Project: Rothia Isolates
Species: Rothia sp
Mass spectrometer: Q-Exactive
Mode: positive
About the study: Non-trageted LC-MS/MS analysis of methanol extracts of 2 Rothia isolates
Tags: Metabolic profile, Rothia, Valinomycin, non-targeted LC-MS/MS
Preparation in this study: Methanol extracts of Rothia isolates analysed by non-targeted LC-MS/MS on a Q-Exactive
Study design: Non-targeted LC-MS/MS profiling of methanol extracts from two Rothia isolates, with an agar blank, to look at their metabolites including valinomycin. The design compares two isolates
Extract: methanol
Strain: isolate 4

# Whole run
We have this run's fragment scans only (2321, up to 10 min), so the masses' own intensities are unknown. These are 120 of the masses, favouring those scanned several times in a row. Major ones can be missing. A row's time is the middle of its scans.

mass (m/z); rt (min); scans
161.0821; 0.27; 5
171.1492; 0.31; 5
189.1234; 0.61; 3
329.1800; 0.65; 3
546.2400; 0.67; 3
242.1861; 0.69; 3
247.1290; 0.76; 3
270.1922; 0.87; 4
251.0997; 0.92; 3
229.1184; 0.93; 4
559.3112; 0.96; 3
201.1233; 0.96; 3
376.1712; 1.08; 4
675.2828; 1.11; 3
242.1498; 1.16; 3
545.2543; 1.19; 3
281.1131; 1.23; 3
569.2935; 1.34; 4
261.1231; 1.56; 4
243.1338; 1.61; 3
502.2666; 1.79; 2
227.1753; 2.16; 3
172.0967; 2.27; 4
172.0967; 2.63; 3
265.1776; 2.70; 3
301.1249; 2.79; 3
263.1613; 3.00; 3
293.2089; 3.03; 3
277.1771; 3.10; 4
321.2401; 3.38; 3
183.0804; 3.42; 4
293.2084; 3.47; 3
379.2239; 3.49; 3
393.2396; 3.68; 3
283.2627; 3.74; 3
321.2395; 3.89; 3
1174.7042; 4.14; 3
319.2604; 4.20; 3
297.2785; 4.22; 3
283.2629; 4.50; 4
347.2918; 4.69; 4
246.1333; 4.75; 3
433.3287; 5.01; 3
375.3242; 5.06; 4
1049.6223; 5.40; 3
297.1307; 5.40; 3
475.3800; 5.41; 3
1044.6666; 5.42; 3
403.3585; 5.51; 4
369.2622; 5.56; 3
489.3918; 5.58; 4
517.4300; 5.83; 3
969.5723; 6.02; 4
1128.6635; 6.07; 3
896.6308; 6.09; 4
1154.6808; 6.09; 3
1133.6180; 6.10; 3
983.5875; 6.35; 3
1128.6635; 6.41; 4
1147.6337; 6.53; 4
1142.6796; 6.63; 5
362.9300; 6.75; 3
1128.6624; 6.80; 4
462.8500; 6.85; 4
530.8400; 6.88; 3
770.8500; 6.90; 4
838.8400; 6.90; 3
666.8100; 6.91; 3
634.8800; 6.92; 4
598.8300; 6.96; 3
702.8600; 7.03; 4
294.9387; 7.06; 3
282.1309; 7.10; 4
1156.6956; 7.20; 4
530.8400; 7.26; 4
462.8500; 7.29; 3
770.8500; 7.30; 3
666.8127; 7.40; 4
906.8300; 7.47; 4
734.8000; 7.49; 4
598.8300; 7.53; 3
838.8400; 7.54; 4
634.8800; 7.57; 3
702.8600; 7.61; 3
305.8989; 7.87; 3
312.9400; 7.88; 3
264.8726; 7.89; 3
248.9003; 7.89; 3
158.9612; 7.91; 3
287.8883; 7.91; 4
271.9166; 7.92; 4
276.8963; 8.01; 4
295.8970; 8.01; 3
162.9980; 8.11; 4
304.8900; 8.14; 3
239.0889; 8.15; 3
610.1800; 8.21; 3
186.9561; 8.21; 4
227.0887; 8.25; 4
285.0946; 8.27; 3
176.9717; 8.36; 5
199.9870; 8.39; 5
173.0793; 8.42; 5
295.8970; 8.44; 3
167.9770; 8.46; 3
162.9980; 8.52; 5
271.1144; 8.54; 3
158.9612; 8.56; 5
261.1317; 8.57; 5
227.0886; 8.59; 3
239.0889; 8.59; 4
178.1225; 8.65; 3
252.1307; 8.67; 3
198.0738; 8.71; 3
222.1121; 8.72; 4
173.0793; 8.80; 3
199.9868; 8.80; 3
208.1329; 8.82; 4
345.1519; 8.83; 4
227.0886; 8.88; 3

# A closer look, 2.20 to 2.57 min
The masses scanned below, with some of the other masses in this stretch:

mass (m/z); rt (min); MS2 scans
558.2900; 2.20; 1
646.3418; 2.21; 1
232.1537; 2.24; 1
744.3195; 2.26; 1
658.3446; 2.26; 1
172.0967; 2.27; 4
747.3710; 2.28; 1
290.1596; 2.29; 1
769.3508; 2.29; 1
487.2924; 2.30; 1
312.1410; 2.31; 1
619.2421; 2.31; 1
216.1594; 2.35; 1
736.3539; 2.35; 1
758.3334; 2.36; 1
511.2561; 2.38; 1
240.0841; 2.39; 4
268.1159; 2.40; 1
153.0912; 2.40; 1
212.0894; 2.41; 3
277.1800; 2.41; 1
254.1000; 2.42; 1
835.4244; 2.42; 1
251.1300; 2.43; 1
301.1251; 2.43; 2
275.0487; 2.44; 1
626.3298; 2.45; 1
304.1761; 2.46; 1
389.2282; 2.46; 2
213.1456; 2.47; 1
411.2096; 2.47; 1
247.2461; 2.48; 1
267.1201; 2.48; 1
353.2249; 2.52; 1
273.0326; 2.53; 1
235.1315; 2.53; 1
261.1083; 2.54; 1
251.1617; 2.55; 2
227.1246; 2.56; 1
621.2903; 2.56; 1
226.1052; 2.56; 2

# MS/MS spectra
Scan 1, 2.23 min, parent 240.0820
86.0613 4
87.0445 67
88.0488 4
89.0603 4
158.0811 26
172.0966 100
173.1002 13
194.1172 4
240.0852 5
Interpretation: Small ions: 87.0445 C4H7O2+. Formula: undetermined. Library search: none.

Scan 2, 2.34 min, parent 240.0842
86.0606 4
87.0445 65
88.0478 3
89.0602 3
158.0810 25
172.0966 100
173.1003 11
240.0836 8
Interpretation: Ion formula C9H15NNaO5+; adduct and structure open. This ion alone may not settle the call.
Peak formulas, by exact mass: m/z 86.0606 C4H8NO+; m/z 87.0445 C4H7O2+; m/z 158.0810 C7H12NO3+ loss of C2H3NaO2; m/z 172.0966 C8H14NO3+ loss of CHNaO2; m/z 240.0836 precursor

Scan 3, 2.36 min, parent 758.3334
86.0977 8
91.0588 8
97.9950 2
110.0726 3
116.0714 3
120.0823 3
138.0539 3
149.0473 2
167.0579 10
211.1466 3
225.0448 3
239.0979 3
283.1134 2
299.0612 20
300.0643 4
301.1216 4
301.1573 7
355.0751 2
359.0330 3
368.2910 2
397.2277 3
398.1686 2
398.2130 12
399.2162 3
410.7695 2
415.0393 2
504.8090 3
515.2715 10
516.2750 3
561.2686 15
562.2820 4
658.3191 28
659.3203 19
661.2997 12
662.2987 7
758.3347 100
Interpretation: Ion C38H49N5NaO10+, likely [M+Na]+ of C38H49N5O10; structure open. This scan alone may not settle the call.
Peak formulas, by exact mass: m/z 116.0714 C5H10NO2+; m/z 138.0539 C5H6N4O+•; m/z 167.0579 C9H8N2Na+; m/z 239.0979 C6H15N4O6+; m/z 283.1134 C9H19N2O8+; m/z 301.1216 C21H17O2+; m/z 397.2277 C27H29N2O+; m/z 758.3347 precursor

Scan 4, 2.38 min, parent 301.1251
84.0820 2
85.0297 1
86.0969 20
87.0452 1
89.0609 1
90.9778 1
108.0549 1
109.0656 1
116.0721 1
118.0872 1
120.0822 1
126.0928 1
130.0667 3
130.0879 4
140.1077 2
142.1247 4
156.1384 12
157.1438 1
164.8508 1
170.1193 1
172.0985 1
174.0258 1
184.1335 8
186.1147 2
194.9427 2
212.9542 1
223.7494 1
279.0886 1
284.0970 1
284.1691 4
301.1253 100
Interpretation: Small ions: 86.0969 C5H12N+. Commonly read as 86.0969 (leucine or isoleucine immonium), though other structures fit. Formula: undetermined. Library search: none.

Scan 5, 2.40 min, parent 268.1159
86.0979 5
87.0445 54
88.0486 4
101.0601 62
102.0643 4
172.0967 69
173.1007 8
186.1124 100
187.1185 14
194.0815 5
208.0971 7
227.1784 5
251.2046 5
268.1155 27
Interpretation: Small ions: 172.0967 C8H14NO3+, 101.0601 C5H9O2+, 87.0445 C4H7O2+. Formula: undetermined. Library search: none.

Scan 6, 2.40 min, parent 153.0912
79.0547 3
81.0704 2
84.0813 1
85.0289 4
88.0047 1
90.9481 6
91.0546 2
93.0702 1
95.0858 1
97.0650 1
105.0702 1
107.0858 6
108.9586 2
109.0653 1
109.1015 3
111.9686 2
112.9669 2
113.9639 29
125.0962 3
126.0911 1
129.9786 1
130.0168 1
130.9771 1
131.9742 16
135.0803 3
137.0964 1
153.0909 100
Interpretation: Tentative composition C9H13O2+.

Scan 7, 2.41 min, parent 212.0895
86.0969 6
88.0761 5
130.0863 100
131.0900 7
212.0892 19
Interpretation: Ion C8H15NNaO4+, likely [M+Na]+ of C8H15NO4; structure open. Likely class: Carboxylic acids and derivatives.
Ranked candidates for C8H15NO4 [M+Na]+: CC(=O)OCCN(CCO)C(C)=O (in silico) (0.15); none of these (0.85)
Peak formulas, by exact mass: m/z 86.0969 C5H12N+; m/z 88.0761 C4H10NO+; m/z 130.0863 C6H12NO2+ loss of C2H3NaO2; m/z 212.0892 precursor

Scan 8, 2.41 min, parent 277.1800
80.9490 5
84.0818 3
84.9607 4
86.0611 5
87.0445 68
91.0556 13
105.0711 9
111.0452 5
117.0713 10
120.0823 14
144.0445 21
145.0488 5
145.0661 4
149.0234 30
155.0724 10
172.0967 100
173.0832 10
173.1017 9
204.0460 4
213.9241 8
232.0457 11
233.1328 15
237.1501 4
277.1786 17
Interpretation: Small ions: 87.0445 C4H7O2+. Formula: undetermined. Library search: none.

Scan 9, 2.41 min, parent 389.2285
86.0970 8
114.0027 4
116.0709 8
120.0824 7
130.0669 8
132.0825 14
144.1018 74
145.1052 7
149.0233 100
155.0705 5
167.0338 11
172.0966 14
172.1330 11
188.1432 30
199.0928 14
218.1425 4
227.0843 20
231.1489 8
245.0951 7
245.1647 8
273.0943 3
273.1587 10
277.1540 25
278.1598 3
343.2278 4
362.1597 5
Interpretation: Ion C18H33N2O7+, likely [M+H]+ of C18H32N2O7; structure open. Likely class: Peptidomimetics. This ion alone may not settle the call.
Peak formulas, by exact mass: m/z 86.0970 C5H12N+; m/z 116.0709 C5H10NO2+; m/z 144.1018 C7H14NO2+; m/z 149.0233 C8H5O3+; m/z 155.0705 C8H11O3+; m/z 167.0338 C8H7O4+; m/z 172.0966 C8H14NO3+; m/z 172.1330 C9H18NO2+; m/z 188.1432 C13H18N+; m/z 199.0928 C5H15N2O6+; m/z 245.1647 C15H21N2O+; m/z 273.1587 C16H21N2O2+; m/z 277.1540 C15H21N2O3+

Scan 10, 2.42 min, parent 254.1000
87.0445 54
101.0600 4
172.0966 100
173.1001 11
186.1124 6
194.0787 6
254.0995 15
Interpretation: Tentatively 2-[acetyl(2-acetyloxyethyl)amino]ethyl acetate, CC(=O)OCCN(CCOC(C)=O)C(C)=O (C10H17NO5, [M+Na]+).
Ranked candidates for C10H17NO5 [M+Na]+: 2-[acetyl(2-acetyloxyethyl)amino]ethyl acetate, CC(=O)OCCN(CCOC(C)=O)C(C)=O (0.65); none of these (0.35)
Peak formulas, by exact mass: m/z 87.0445 C4H7O2+; m/z 101.0600 C5H9O2+; m/z 172.0966 C8H14NO3+ loss of C2H3NaO2; m/z 186.1124 C9H16NO3+ loss of CHNaO2; m/z 194.0787 C8H13NNaO3+ loss of C2H4O2; m/z 254.0995 precursor

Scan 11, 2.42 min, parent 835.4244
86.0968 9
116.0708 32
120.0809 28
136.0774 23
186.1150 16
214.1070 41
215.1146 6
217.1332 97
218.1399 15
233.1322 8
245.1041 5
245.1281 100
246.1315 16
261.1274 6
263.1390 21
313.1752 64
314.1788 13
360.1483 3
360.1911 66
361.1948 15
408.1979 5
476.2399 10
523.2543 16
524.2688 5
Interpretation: Small ions: 120.0809 C8H10N+, 116.0708 C5H10NO2+, 86.0968 C5H12N+. Commonly read as 120.0809 (phenylalanine immonium), though other structures fit. Formula: undetermined. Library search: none.

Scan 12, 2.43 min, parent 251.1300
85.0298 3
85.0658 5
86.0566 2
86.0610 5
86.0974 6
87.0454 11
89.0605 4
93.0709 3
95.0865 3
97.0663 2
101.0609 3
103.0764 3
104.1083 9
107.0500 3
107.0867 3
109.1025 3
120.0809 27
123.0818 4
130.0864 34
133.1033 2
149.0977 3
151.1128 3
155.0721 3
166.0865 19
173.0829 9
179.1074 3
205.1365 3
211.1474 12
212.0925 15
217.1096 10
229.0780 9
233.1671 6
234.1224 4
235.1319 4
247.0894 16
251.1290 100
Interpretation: Precursor loses C6H6 to 173.0829. Small ions: 120.0809 C8H10N+. Commonly read as 120.0809 (phenylalanine immonium), though other structures fit. Formula: undetermined. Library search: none.

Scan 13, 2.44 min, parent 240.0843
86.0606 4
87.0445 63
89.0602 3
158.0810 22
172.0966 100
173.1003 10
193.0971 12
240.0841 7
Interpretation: Ion formula C9H15NNaO5+; adduct and structure open. This ion alone may not settle the call.
Peak formulas, by exact mass: m/z 87.0445 C4H7O2+; m/z 158.0810 C7H12NO3+ loss of C2H3NaO2; m/z 172.0966 C8H14NO3+ loss of CHNaO2; m/z 240.0841 precursor

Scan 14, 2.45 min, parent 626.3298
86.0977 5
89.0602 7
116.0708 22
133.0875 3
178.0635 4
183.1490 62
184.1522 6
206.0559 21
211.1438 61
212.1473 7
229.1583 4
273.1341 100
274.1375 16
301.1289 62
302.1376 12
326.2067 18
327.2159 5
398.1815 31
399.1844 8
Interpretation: Ion C31H44N7O7+, likely [M+H]+ of C31H43N7O7; structure open.
Peak formulas, by exact mass: m/z 116.0708 C5H10NO2+; m/z 183.1490 C10H19N2O+; m/z 206.0559 C9H8N3O3+; m/z 211.1438 C11H19N2O2+; m/z 326.2067 C16H28N3O4+; m/z 327.2159 C18H31O5+; m/z 398.1815 C20H24N5O4+

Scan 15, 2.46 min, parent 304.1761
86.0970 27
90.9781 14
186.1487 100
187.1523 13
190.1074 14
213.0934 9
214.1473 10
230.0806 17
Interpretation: Tentative composition C15H22N5O2+. This spectrum alone may not be enough to confirm it.

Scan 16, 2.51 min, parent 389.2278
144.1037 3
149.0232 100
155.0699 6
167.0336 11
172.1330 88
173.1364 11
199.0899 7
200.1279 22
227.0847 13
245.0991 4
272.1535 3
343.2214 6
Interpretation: Ion C18H33N2O7+, likely [M+H]+ of C18H32N2O7; structure open. Likely class: Peptidomimetics. This ion alone may not settle the call.
Peak formulas, by exact mass: m/z 149.0232 C8H5O3+; m/z 155.0699 C8H11O3+; m/z 167.0336 C8H7O4+; m/z 172.1330 C9H18NO2+; m/z 200.1279 C10H18NO3+; m/z 343.2214 C17H31N2O5+ loss of CH2O2

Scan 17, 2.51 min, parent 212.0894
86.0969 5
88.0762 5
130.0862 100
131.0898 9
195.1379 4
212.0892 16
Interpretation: Ion C8H15NNaO4+, likely [M+Na]+ of C8H15NO4; structure open. Likely class: Carboxylic acids and derivatives.
Ranked candidates for C8H15NO4 [M+Na]+: CC(=O)OCCN(CCO)C(C)=O (in silico) (0.15); none of these (0.85)
Peak formulas, by exact mass: m/z 86.0969 C5H12N+; m/z 88.0762 C4H10NO+; m/z 130.0862 C6H12NO2+ loss of C2H3NaO2; m/z 212.0892 precursor

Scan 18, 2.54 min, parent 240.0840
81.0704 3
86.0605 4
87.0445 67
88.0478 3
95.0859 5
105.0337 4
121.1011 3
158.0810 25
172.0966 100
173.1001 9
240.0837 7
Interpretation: Ion formula C9H15NNaO5+; adduct and structure open. This ion alone may not settle the call.
Peak formulas, by exact mass: m/z 86.0605 C4H8NO+; m/z 87.0445 C4H7O2+; m/z 95.0859 C7H11+; m/z 158.0810 C7H12NO3+ loss of C2H3NaO2; m/z 172.0966 C8H14NO3+ loss of CHNaO2; m/z 240.0837 precursor

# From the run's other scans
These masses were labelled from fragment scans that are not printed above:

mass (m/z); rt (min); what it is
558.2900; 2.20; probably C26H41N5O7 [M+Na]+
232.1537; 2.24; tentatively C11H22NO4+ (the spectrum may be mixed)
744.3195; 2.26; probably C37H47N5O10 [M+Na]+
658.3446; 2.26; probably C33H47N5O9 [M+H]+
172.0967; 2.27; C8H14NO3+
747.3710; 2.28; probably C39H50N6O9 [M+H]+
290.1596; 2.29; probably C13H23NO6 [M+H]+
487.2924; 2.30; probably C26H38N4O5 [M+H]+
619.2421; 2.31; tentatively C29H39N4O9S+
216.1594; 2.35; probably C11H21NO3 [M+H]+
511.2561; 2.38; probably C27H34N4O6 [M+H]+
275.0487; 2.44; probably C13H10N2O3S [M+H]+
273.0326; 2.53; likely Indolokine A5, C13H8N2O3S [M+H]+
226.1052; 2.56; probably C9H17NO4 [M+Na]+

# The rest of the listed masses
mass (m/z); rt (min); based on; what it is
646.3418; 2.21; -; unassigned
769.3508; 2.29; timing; probably [M+Na]+ of the molecule that gives 747.3710 (C39H50N6O9)
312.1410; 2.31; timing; probably [M+Na]+ of the molecule that gives 290.1596 (C13H23NO6)
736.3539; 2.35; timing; probably [M+H]+ of the molecule that gives 758.3334 (C38H49N5O10)
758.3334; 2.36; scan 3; probably C38H49N5O10 [M+Na]+
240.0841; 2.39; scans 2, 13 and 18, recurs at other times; probably C9H15NNaO5+ (perhaps background, or a peak's tail)
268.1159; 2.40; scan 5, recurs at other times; unassigned (perhaps background, or a peak's tail)
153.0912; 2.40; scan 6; tentatively C9H13O2+
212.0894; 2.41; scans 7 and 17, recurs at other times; probably C8H15NO4 [M+Na]+ (perhaps background, or a peak's tail)
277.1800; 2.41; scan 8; unassigned
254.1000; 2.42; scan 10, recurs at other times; tentatively 2-[acetyl(2-acetyloxyethyl)amino]ethyl acetate, C10H17NO5 [M+Na]+, usually a lab contaminant (perhaps background, or a peak's tail)
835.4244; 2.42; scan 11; unassigned
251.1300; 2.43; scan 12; unassigned
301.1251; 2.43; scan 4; unassigned
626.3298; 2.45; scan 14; probably C31H43N7O7 [M+H]+
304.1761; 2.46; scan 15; tentatively C15H22N5O2+
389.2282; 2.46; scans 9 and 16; probably C18H32N2O7 [M+H]+
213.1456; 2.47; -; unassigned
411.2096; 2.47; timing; probably [M+Na]+ of the molecule that gives 389.2282 (C18H32N2O7)
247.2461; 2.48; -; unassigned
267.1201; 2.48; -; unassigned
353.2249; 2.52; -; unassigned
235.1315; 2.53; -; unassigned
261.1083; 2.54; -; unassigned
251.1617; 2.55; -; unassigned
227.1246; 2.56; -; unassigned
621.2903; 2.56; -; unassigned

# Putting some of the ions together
- At 2.28 min, 2 masses probably come from one molecule, C39H50N6O9: 747.3710 [M+H]+ and 769.3508 [M+Na]+.
- At 2.29 min, 2 masses probably come from one molecule, C13H23NO6: 290.1596 [M+H]+ and 312.1410 [M+Na]+.
- At 2.36 min, 2 masses probably come from one molecule, C38H49N5O10: 758.3334 [M+Na]+ and 736.3539 [M+H]+.
- At 2.46 min, 2 masses probably come from one molecule, C18H32N2O7: 389.2282 [M+H]+ and 411.2096 [M+Na]+.